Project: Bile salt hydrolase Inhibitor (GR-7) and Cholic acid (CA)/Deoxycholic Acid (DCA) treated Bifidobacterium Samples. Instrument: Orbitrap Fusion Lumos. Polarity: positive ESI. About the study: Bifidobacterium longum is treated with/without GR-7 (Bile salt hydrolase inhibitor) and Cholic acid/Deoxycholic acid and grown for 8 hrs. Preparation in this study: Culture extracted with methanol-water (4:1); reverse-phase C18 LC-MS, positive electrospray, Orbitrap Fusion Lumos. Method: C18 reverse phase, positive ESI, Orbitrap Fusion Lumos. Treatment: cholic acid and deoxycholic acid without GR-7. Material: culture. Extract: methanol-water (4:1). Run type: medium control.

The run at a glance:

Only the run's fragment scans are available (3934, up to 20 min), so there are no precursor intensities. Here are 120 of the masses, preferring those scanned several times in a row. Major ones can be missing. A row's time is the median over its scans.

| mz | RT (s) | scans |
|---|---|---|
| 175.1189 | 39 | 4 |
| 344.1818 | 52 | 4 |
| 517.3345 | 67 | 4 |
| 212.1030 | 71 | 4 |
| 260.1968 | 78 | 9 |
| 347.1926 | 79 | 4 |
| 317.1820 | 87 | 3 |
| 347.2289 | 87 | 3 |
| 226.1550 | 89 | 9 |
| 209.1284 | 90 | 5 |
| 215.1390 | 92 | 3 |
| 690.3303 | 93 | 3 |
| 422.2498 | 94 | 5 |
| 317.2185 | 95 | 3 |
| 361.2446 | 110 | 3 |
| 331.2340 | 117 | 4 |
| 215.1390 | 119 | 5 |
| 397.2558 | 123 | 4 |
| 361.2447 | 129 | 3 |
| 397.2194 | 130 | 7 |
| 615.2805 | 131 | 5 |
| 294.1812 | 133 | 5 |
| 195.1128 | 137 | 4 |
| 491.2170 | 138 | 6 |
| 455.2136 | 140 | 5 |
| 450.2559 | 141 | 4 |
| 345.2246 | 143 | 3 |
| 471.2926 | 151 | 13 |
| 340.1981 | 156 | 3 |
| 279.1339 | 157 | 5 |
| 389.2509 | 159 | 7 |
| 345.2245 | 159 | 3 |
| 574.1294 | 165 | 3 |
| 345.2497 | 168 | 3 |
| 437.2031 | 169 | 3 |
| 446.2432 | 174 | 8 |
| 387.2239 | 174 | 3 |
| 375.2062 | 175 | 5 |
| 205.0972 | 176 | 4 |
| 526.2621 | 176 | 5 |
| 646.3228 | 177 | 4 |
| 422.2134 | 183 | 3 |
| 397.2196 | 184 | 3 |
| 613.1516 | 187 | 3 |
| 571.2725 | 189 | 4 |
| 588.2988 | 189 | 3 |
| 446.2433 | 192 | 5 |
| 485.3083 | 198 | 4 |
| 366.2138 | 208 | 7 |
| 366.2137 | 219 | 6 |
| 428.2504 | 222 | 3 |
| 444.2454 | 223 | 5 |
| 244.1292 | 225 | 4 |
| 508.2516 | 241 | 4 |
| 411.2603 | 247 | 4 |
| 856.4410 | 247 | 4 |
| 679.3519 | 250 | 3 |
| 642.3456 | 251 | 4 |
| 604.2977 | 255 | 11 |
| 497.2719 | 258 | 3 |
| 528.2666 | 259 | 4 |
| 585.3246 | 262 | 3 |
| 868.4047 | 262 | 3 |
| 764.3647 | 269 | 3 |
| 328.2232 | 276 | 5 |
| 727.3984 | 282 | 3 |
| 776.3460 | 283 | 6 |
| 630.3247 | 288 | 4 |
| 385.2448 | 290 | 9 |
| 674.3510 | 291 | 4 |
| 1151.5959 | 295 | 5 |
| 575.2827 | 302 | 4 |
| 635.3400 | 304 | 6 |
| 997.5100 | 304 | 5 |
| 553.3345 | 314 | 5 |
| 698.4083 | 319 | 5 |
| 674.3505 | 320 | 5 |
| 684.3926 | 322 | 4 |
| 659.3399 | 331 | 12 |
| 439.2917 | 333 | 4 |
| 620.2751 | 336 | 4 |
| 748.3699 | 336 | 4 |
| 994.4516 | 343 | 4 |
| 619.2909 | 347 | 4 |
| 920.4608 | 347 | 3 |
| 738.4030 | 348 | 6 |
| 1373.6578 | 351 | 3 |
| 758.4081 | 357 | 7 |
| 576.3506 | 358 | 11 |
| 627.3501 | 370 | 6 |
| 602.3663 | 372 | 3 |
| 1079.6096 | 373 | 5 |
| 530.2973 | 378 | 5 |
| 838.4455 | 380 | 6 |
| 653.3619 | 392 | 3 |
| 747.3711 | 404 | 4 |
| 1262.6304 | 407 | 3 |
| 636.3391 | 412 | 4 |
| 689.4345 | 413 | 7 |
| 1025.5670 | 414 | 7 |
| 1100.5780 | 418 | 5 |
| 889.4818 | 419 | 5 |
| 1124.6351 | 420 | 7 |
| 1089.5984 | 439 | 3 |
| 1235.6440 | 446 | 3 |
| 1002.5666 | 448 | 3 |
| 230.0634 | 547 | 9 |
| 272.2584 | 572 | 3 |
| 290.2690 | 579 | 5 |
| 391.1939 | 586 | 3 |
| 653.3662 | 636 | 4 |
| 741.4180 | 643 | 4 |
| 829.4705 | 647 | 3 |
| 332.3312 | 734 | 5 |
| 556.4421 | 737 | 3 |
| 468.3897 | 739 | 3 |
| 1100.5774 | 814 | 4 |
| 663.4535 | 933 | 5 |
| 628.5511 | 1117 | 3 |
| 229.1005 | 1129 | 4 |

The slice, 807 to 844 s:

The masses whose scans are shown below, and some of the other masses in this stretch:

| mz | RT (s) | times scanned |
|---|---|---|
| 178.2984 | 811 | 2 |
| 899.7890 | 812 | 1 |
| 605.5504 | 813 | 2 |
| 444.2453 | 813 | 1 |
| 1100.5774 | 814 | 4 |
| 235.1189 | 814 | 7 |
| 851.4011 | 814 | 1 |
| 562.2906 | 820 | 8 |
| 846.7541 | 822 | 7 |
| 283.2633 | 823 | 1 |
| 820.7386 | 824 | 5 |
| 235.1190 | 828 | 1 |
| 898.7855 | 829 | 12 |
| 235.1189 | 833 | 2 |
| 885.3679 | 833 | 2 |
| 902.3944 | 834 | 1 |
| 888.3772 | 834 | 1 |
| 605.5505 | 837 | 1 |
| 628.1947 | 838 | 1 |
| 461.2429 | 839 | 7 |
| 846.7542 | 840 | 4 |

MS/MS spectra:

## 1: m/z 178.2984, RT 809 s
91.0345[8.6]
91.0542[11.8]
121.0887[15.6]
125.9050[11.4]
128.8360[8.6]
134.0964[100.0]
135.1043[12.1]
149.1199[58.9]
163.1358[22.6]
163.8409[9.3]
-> Not annotated.

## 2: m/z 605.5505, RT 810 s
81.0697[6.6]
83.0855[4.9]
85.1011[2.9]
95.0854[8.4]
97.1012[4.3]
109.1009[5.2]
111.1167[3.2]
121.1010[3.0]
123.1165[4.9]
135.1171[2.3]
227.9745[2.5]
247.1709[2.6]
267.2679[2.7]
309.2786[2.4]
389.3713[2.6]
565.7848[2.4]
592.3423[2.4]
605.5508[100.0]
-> Ion formula probably C39H73O4+.
Assigned peaks: 81.0697 C6H9+; 83.0855 C6H11+; 85.1011 C6H13+; 95.0854 C7H11+; 97.1012 C7H13+; 109.1009 C8H13+; 111.1167 C8H15+; 121.1010 C9H13+; 123.1165 C9H15+; 135.1171 C10H15+; 267.2679 C18H35O+; 309.2786 C20H37O2+; 605.5508 C39H73O4+ precursor

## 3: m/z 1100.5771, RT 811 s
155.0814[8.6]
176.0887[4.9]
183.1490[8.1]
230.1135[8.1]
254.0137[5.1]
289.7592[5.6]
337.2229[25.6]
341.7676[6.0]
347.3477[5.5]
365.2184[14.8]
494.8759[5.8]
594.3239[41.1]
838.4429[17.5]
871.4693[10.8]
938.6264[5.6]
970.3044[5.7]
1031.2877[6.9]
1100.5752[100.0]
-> Ion formula C55H78N11O13+; adduct and structure open. Estimated probability 0.98. Likely class: Carboxylic acids and derivatives.
Assigned peaks: 155.0814 C7H11N2O2+; 183.1490 C10H19N2O+; 230.1135 C9H16N3O4+; 254.0137 C6H8NO10+; 1100.5752 C55H78N11O13+ precursor

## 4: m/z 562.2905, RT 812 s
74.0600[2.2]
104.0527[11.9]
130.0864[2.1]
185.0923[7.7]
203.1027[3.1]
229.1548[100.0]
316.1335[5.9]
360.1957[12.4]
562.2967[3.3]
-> Likely formula C24H43N5O8S ([M+H]+, ion C24H44N5O8S+). Estimated probability 0.89.
Assigned peaks: 104.0527 C4H10NS+; 185.0923 C8H13N2O3+; 229.1548 C11H21N2O3+; 360.1957 C16H30N3O4S+; 562.2967 C24H44N5O8S+ precursor

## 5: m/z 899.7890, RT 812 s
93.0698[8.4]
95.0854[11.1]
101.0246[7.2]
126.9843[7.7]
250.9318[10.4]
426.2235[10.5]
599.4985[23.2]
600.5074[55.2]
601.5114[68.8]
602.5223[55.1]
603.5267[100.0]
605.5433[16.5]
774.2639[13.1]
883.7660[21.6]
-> Ion formula C57H104NO6+; adduct and structure open. The selected precursor is its M+1 isotope peak.

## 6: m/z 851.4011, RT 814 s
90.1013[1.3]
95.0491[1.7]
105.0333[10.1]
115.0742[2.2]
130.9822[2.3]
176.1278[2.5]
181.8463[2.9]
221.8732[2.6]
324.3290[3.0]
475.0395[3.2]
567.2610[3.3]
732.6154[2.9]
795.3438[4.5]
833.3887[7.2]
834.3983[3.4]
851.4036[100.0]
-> Losses from the precursor: H2O to 833.3887. Low-mass fragments fit 95.0491 C6H7O+.

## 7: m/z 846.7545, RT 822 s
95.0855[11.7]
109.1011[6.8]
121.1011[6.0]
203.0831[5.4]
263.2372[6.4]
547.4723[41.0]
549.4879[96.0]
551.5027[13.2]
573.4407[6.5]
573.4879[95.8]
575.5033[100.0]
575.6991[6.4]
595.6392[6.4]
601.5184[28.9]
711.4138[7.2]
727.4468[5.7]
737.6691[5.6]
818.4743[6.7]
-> Lipid: TG 50:3 (C53H96O6, [M+NH4]+).
Assigned peaks: 95.0855 C7H11+; 109.1011 C8H13+; 121.1011 C9H13+; 263.2372 C18H31O+; 547.4723 C35H63O4+; 549.4879 C35H65O4+; 551.5027 C35H67O4+; 573.4879 C37H65O4+; 575.5033 C37H67O4+; 595.6392 C40H83O2+; 601.5184 C39H69O4+

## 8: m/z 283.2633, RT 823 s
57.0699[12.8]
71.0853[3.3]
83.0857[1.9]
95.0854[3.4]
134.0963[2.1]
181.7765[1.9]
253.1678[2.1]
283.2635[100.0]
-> Likely formula C18H34O2 ([M+H]+, ion C18H35O2+). Estimated probability 0.89.
Assigned peaks: 57.0699 C4H9+; 71.0853 C5H11+; 83.0857 C6H11+; 95.0854 C7H11+; 283.2635 C18H35O2+ precursor

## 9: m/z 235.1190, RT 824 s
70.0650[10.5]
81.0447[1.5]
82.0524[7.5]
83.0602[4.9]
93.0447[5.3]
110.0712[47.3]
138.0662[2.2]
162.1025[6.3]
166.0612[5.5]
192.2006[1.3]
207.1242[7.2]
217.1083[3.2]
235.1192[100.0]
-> Neutral formula C11H14N4O2 ([M+H]+); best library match Cyclo(his-pro), SMILES O=C1NC(Cc2cnc[nH]2)C(=O)N2CCCC12.
Assigned peaks: 70.0650 C4H8N+; 81.0447 C4H5N2+; 83.0602 C4H7N2+; 93.0447 C5H5N2+; 110.0712 C5H8N3+; 138.0662 C6H8N3O+; 162.1025 C9H12N3+; 166.0612 C7H8N3O2+; 207.1242 C10H15N4O+; 217.1083 C11H13N4O+; 235.1192 C11H15N4O2+ precursor

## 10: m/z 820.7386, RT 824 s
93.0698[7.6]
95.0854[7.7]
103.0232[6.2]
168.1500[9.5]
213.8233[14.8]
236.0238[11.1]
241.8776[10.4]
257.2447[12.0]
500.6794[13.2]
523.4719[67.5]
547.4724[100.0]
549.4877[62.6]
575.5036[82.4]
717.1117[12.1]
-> [M+NH4]+ of TG 48:2, C51H94O6 (rule-based lipid annotation).
Assigned peaks: 93.0698 C7H9+; 95.0854 C7H11+; 523.4719 C33H63O4+; 547.4724 C35H63O4+; 549.4877 C35H65O4+; 575.5036 C37H67O4+

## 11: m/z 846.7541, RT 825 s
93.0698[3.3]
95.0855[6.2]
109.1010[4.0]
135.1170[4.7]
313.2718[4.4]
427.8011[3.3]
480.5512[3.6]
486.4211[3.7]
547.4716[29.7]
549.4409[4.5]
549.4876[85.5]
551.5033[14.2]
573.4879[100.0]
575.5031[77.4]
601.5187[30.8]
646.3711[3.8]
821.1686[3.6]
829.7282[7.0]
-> Level 3: TG 50:3 | C53H96O6 | [M+NH4]+.
Assigned peaks: 95.0855 C7H11+; 109.1010 C8H13+; 135.1170 C10H15+; 547.4716 C35H63O4+; 549.4876 C35H65O4+; 551.5033 C35H67O4+; 573.4879 C37H65O4+; 575.5031 C37H67O4+; 601.5187 C39H69O4+; 829.7282 C53H97O6+

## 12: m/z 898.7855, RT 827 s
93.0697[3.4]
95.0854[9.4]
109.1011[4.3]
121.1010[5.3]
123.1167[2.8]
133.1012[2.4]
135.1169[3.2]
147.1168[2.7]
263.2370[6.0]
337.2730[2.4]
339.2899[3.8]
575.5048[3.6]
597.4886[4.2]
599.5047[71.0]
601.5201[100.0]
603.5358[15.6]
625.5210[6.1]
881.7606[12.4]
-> Lipid: TG 54:5 (C57H100O6, [M+NH4]+). Sum composition; the individual chains are not resolved.
Assigned peaks: 95.0854 C7H11+; 109.1011 C8H13+; 121.1010 C9H13+; 263.2370 C18H31O+; 597.4886 C39H65O4+; 599.5047 C39H67O4+; 601.5201 C39H69O4+; 603.5358 C39H71O4+; 881.7606 C57H101O6+

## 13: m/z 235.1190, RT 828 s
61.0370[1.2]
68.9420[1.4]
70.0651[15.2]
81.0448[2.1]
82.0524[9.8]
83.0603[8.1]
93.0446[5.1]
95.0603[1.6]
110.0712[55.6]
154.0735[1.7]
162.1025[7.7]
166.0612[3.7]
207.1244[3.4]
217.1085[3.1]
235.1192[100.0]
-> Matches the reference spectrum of Cyclo(his-pro). Formula C11H14N4O2, ion [M+H]+, structure O=C1NC(Cc2cnc[nH]2)C(=O)N2CCCC12.
Assigned peaks: 70.0651 C4H8N+; 81.0448 C4H5N2+; 83.0603 C4H7N2+; 93.0446 C5H5N2+; 95.0603 C5H7N2+; 110.0712 C5H8N3+; 162.1025 C9H12N3+; 166.0612 C7H8N3O2+; 207.1244 C10H15N4O+; 217.1085 C11H13N4O+; 235.1192 C11H15N4O2+ precursor

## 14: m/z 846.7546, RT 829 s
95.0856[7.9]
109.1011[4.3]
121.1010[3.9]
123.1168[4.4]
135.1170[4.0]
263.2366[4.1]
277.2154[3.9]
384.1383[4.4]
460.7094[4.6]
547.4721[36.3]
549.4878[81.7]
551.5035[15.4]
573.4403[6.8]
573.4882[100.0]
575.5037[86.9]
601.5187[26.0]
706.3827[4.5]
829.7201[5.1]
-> Level 3: TG 50:3 | C53H96O6 | [M+NH4]+.
Assigned peaks: 95.0856 C7H11+; 109.1011 C8H13+; 123.1168 C9H15+; 135.1170 C10H15+; 263.2366 C18H31O+; 547.4721 C35H63O4+; 549.4878 C35H65O4+; 551.5035 C35H67O4+; 573.4882 C37H65O4+; 575.5037 C37H67O4+; 601.5187 C39H69O4+

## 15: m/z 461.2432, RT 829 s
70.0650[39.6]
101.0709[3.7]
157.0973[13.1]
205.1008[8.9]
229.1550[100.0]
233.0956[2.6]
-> Ion formula C20H37N4O6S+; adduct and structure open. Estimated probability 1.00.
Assigned peaks: 70.0650 C4H8N+; 157.0973 C7H13N2O2+; 229.1550 C11H21N2O3+

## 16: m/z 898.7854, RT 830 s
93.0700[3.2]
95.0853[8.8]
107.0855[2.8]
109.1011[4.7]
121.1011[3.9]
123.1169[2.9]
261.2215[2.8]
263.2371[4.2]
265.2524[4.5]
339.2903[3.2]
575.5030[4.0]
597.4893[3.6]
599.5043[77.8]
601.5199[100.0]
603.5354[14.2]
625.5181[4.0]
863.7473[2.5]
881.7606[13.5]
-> [M+NH4]+ of TG 54:5, C57H100O6 (rule-based lipid annotation).
Assigned peaks: 95.0853 C7H11+; 109.1011 C8H13+; 263.2371 C18H31O+; 265.2524 C18H33O+; 599.5043 C39H67O4+; 601.5199 C39H69O4+; 603.5354 C39H71O4+; 881.7606 C57H101O6+

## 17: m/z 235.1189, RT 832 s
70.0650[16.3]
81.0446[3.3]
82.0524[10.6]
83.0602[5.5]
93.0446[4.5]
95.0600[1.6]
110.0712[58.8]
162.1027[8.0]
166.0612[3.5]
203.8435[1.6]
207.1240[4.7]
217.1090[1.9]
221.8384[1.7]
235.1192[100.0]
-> Cyclo(his-pro), C11H14N4O2, [M+H]+, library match (level 2). SMILES O=C1NC(Cc2cnc[nH]2)C(=O)N2CCCC12.
Assigned peaks: 70.0650 C4H8N+; 81.0446 C4H5N2+; 83.0602 C4H7N2+; 93.0446 C5H5N2+; 95.0600 C5H7N2+; 110.0712 C5H8N3+; 162.1027 C9H12N3+; 166.0612 C7H8N3O2+; 207.1240 C10H15N4O+; 217.1090 C11H13N4O+; 235.1192 C11H15N4O2+ precursor

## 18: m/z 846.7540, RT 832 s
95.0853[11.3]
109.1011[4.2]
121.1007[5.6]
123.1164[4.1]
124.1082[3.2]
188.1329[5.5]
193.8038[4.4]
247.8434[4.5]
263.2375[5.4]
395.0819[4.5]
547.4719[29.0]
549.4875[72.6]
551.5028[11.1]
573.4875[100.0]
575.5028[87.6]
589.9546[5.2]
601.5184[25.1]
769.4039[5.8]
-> Level 3: TG 50:3 | C53H96O6 | [M+NH4]+.
Assigned peaks: 95.0853 C7H11+; 109.1011 C8H13+; 121.1007 C9H13+; 123.1164 C9H15+; 263.2375 C18H31O+; 547.4719 C35H63O4+; 549.4875 C35H65O4+; 551.5028 C35H67O4+; 573.4875 C37H65O4+; 575.5028 C37H67O4+; 601.5184 C39H69O4+

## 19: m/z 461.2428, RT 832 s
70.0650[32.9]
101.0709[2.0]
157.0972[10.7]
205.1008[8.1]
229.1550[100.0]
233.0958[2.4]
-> Ion formula C20H37N4O6S+; adduct and structure open. Estimated probability 1.00.
Assigned peaks: 70.0650 C4H8N+; 157.0972 C7H13N2O2+; 229.1550 C11H21N2O3+

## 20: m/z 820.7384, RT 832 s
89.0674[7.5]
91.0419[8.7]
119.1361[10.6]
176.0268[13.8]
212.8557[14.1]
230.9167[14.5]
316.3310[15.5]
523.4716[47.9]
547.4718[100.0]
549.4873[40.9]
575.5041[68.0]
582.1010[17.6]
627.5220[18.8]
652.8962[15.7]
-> [M+NH4]+ of TG 48:2, C51H94O6 (rule-based lipid annotation).
Assigned peaks: 523.4716 C33H63O4+; 547.4718 C35H63O4+; 549.4873 C35H65O4+; 575.5041 C37H67O4+

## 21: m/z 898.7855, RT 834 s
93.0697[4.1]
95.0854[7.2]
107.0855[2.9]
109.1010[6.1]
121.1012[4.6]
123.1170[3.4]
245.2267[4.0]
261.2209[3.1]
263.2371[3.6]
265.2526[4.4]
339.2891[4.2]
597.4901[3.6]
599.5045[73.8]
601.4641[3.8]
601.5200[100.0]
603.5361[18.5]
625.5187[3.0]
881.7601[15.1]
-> Lipid: TG 54:5 (C57H100O6, [M+NH4]+).
Assigned peaks: 93.0697 C7H9+; 95.0854 C7H11+; 109.1010 C8H13+; 121.1012 C9H13+; 265.2526 C18H33O+; 339.2891 C21H39O3+; 599.5045 C39H67O4+; 601.5200 C39H69O4+; 603.5361 C39H71O4+; 881.7601 C57H101O6+

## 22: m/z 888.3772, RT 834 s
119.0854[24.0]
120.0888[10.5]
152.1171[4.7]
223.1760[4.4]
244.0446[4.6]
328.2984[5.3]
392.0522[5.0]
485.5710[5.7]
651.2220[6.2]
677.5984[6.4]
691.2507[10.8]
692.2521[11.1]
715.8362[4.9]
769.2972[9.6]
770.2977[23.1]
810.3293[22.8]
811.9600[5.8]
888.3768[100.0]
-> Losses from the precursor: C6H6 to 810.3293. Low-mass fragments fit 119.0854 C9H11+.

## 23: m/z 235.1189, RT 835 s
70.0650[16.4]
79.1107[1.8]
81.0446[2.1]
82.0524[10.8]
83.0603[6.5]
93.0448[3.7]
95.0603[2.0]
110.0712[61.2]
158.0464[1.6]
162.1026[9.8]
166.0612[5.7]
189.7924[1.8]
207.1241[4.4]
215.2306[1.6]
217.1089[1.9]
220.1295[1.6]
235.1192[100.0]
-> Cyclo(his-pro), C11H14N4O2, [M+H]+, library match (level 2). SMILES O=C1NC(Cc2cnc[nH]2)C(=O)N2CCCC12.
Assigned peaks: 70.0650 C4H8N+; 81.0446 C4H5N2+; 83.0603 C4H7N2+; 93.0448 C5H5N2+; 95.0603 C5H7N2+; 110.0712 C5H8N3+; 162.1026 C9H12N3+; 166.0612 C7H8N3O2+; 207.1241 C10H15N4O+; 217.1089 C11H13N4O+; 235.1192 C11H15N4O2+ precursor

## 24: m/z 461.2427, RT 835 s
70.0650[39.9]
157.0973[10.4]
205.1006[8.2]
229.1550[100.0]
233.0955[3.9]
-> Ion formula C20H37N4O6S+; adduct and structure open. Estimated probability 1.00.
Assigned peaks: 70.0650 C4H8N+; 157.0973 C7H13N2O2+; 229.1550 C11H21N2O3+

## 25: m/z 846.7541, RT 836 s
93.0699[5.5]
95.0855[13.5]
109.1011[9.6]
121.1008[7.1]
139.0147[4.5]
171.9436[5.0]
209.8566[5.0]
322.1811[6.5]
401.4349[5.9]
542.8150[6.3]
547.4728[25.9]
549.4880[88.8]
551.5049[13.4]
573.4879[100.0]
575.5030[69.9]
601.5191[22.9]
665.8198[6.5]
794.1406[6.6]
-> [M+NH4]+ of TG 50:3, C53H96O6 (rule-based lipid annotation).
Assigned peaks: 93.0699 C7H9+; 95.0855 C7H11+; 109.1011 C8H13+; 121.1008 C9H13+; 547.4728 C35H63O4+; 549.4880 C35H65O4+; 573.4879 C37H65O4+; 575.5030 C37H67O4+; 601.5191 C39H69O4+

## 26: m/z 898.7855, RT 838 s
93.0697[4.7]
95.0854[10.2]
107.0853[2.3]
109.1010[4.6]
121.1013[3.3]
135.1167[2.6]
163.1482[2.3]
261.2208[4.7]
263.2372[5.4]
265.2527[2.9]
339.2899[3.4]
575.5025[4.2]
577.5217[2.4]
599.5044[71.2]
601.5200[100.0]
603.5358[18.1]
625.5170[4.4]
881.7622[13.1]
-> Level 3: TG 54:5 | C57H100O6 | [M+NH4]+. Sum composition; the individual chains are not resolved.
Assigned peaks: 93.0697 C7H9+; 95.0854 C7H11+; 109.1010 C8H13+; 261.2208 C18H29O+; 263.2372 C18H31O+; 575.5025 C37H67O4+; 599.5044 C39H67O4+; 601.5200 C39H69O4+; 603.5358 C39H71O4+; 625.5170 C41H69O4+

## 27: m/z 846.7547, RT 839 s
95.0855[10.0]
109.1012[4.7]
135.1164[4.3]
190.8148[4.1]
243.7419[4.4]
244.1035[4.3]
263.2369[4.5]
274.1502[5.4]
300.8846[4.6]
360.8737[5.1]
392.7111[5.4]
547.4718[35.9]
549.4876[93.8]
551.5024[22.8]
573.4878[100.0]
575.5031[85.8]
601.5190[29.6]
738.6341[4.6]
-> Lipid: TG 50:3 (C53H96O6, [M+NH4]+).
Assigned peaks: 95.0855 C7H11+; 109.1012 C8H13+; 135.1164 C10H15+; 263.2369 C18H31O+; 547.4718 C35H63O4+; 549.4876 C35H65O4+; 551.5024 C35H67O4+; 573.4878 C37H65O4+; 575.5031 C37H67O4+; 601.5190 C39H69O4+

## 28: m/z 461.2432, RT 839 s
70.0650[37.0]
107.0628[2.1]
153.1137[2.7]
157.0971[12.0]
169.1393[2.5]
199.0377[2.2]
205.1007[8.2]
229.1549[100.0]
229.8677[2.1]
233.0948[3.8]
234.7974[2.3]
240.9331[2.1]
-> Ion formula C20H37N4O6S+; adduct and structure open. Estimated probability 1.00.
Assigned peaks: 70.0650 C4H8N+; 157.0971 C7H13N2O2+; 229.1549 C11H21N2O3+

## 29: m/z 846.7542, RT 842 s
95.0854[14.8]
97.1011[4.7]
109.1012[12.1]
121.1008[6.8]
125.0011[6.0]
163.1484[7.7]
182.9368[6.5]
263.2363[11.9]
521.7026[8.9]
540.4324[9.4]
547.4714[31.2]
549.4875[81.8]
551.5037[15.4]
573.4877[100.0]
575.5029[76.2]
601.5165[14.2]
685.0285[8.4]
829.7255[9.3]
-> triacylglycerol; TG 50:3; C53H96O6; [M+NH4]+.
Assigned peaks: 95.0854 C7H11+; 97.1011 C7H13+; 109.1012 C8H13+; 121.1008 C9H13+; 163.1484 C12H19+; 263.2363 C18H31O+; 547.4714 C35H63O4+; 549.4875 C35H65O4+; 551.5037 C35H67O4+; 573.4877 C37H65O4+; 575.5029 C37H67O4+; 829.7255 C53H97O6+

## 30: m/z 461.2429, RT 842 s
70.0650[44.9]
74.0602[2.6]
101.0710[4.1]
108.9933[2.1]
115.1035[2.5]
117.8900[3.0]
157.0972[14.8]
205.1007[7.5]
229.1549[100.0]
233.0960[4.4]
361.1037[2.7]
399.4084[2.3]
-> Ion formula C20H37N4O6S+; adduct and structure open. Estimated probability 1.00.
Assigned peaks: 70.0650 C4H8N+; 101.0710 C4H9N2O+; 157.0972 C7H13N2O2+; 229.1549 C11H21N2O3+

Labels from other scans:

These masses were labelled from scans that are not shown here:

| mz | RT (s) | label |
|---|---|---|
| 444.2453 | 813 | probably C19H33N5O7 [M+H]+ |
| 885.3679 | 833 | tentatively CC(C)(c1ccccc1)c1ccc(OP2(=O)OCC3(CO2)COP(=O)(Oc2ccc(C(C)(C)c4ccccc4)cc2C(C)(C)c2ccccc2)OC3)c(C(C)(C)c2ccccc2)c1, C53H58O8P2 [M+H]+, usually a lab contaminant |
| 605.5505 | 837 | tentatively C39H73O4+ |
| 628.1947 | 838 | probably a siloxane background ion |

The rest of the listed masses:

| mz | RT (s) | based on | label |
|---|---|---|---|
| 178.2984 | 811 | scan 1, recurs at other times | unknown (perhaps background, or a peak's tail) |
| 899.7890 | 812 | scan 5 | perhaps an isotope peak of C57H104NO6+ |
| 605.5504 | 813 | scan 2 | tentatively C39H73O4+ |
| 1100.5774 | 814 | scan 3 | C55H78N11O13+ |
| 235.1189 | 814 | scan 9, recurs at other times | putatively Cyclo(his-pro), C11H14N4O2 [M+H]+ (perhaps background, or a peak's tail) |
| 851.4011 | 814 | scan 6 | unknown |
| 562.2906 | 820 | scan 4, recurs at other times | probably C24H43N5O8S [M+H]+ (perhaps background, or a peak's tail) |
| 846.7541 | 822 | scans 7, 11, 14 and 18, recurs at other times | TG 50:3, C53H96O6 [M+NH4]+ (perhaps background, or a peak's tail) |
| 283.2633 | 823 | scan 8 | probably C18H34O2 [M+H]+ |
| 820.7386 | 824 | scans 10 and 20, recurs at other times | TG 48:2, C51H94O6 [M+NH4]+ (perhaps background, or a peak's tail) |
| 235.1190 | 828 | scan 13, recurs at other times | putatively Cyclo(his-pro), C11H14N4O2 [M+H]+ (perhaps background, or a peak's tail) |
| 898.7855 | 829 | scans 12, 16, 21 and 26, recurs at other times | TG 54:5, C57H100O6 [M+NH4]+ (perhaps background, or a peak's tail) |
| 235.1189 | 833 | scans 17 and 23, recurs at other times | putatively Cyclo(his-pro), C11H14N4O2 [M+H]+ (perhaps background, or a peak's tail) |
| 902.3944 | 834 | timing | probably [M+NH4]+ of the molecule that gives 885.3679 (C53H58O8P2), usually a lab contaminant |
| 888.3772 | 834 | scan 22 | unknown |
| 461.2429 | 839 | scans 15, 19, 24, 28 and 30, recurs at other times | C20H37N4O6S+ (perhaps background, or a peak's tail) |
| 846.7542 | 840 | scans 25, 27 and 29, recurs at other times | TG 50:3, C53H96O6 [M+NH4]+ (perhaps background, or a peak's tail) |

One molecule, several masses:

- At 833 s, 2 masses probably come from one molecule, tentatively CC(C)(c1ccccc1)c1ccc(OP2(=O)OCC3(CO2)COP(=O)(Oc2ccc(C(C)(C)c4ccccc4)cc2C(C)(C)c2ccccc2)OC3)c(C(C)(C)c2ccccc2)c1 (C53H58O8P2), usually a lab contaminant: 885.3679 [M+H]+ and 902.3944 [M+NH4]+.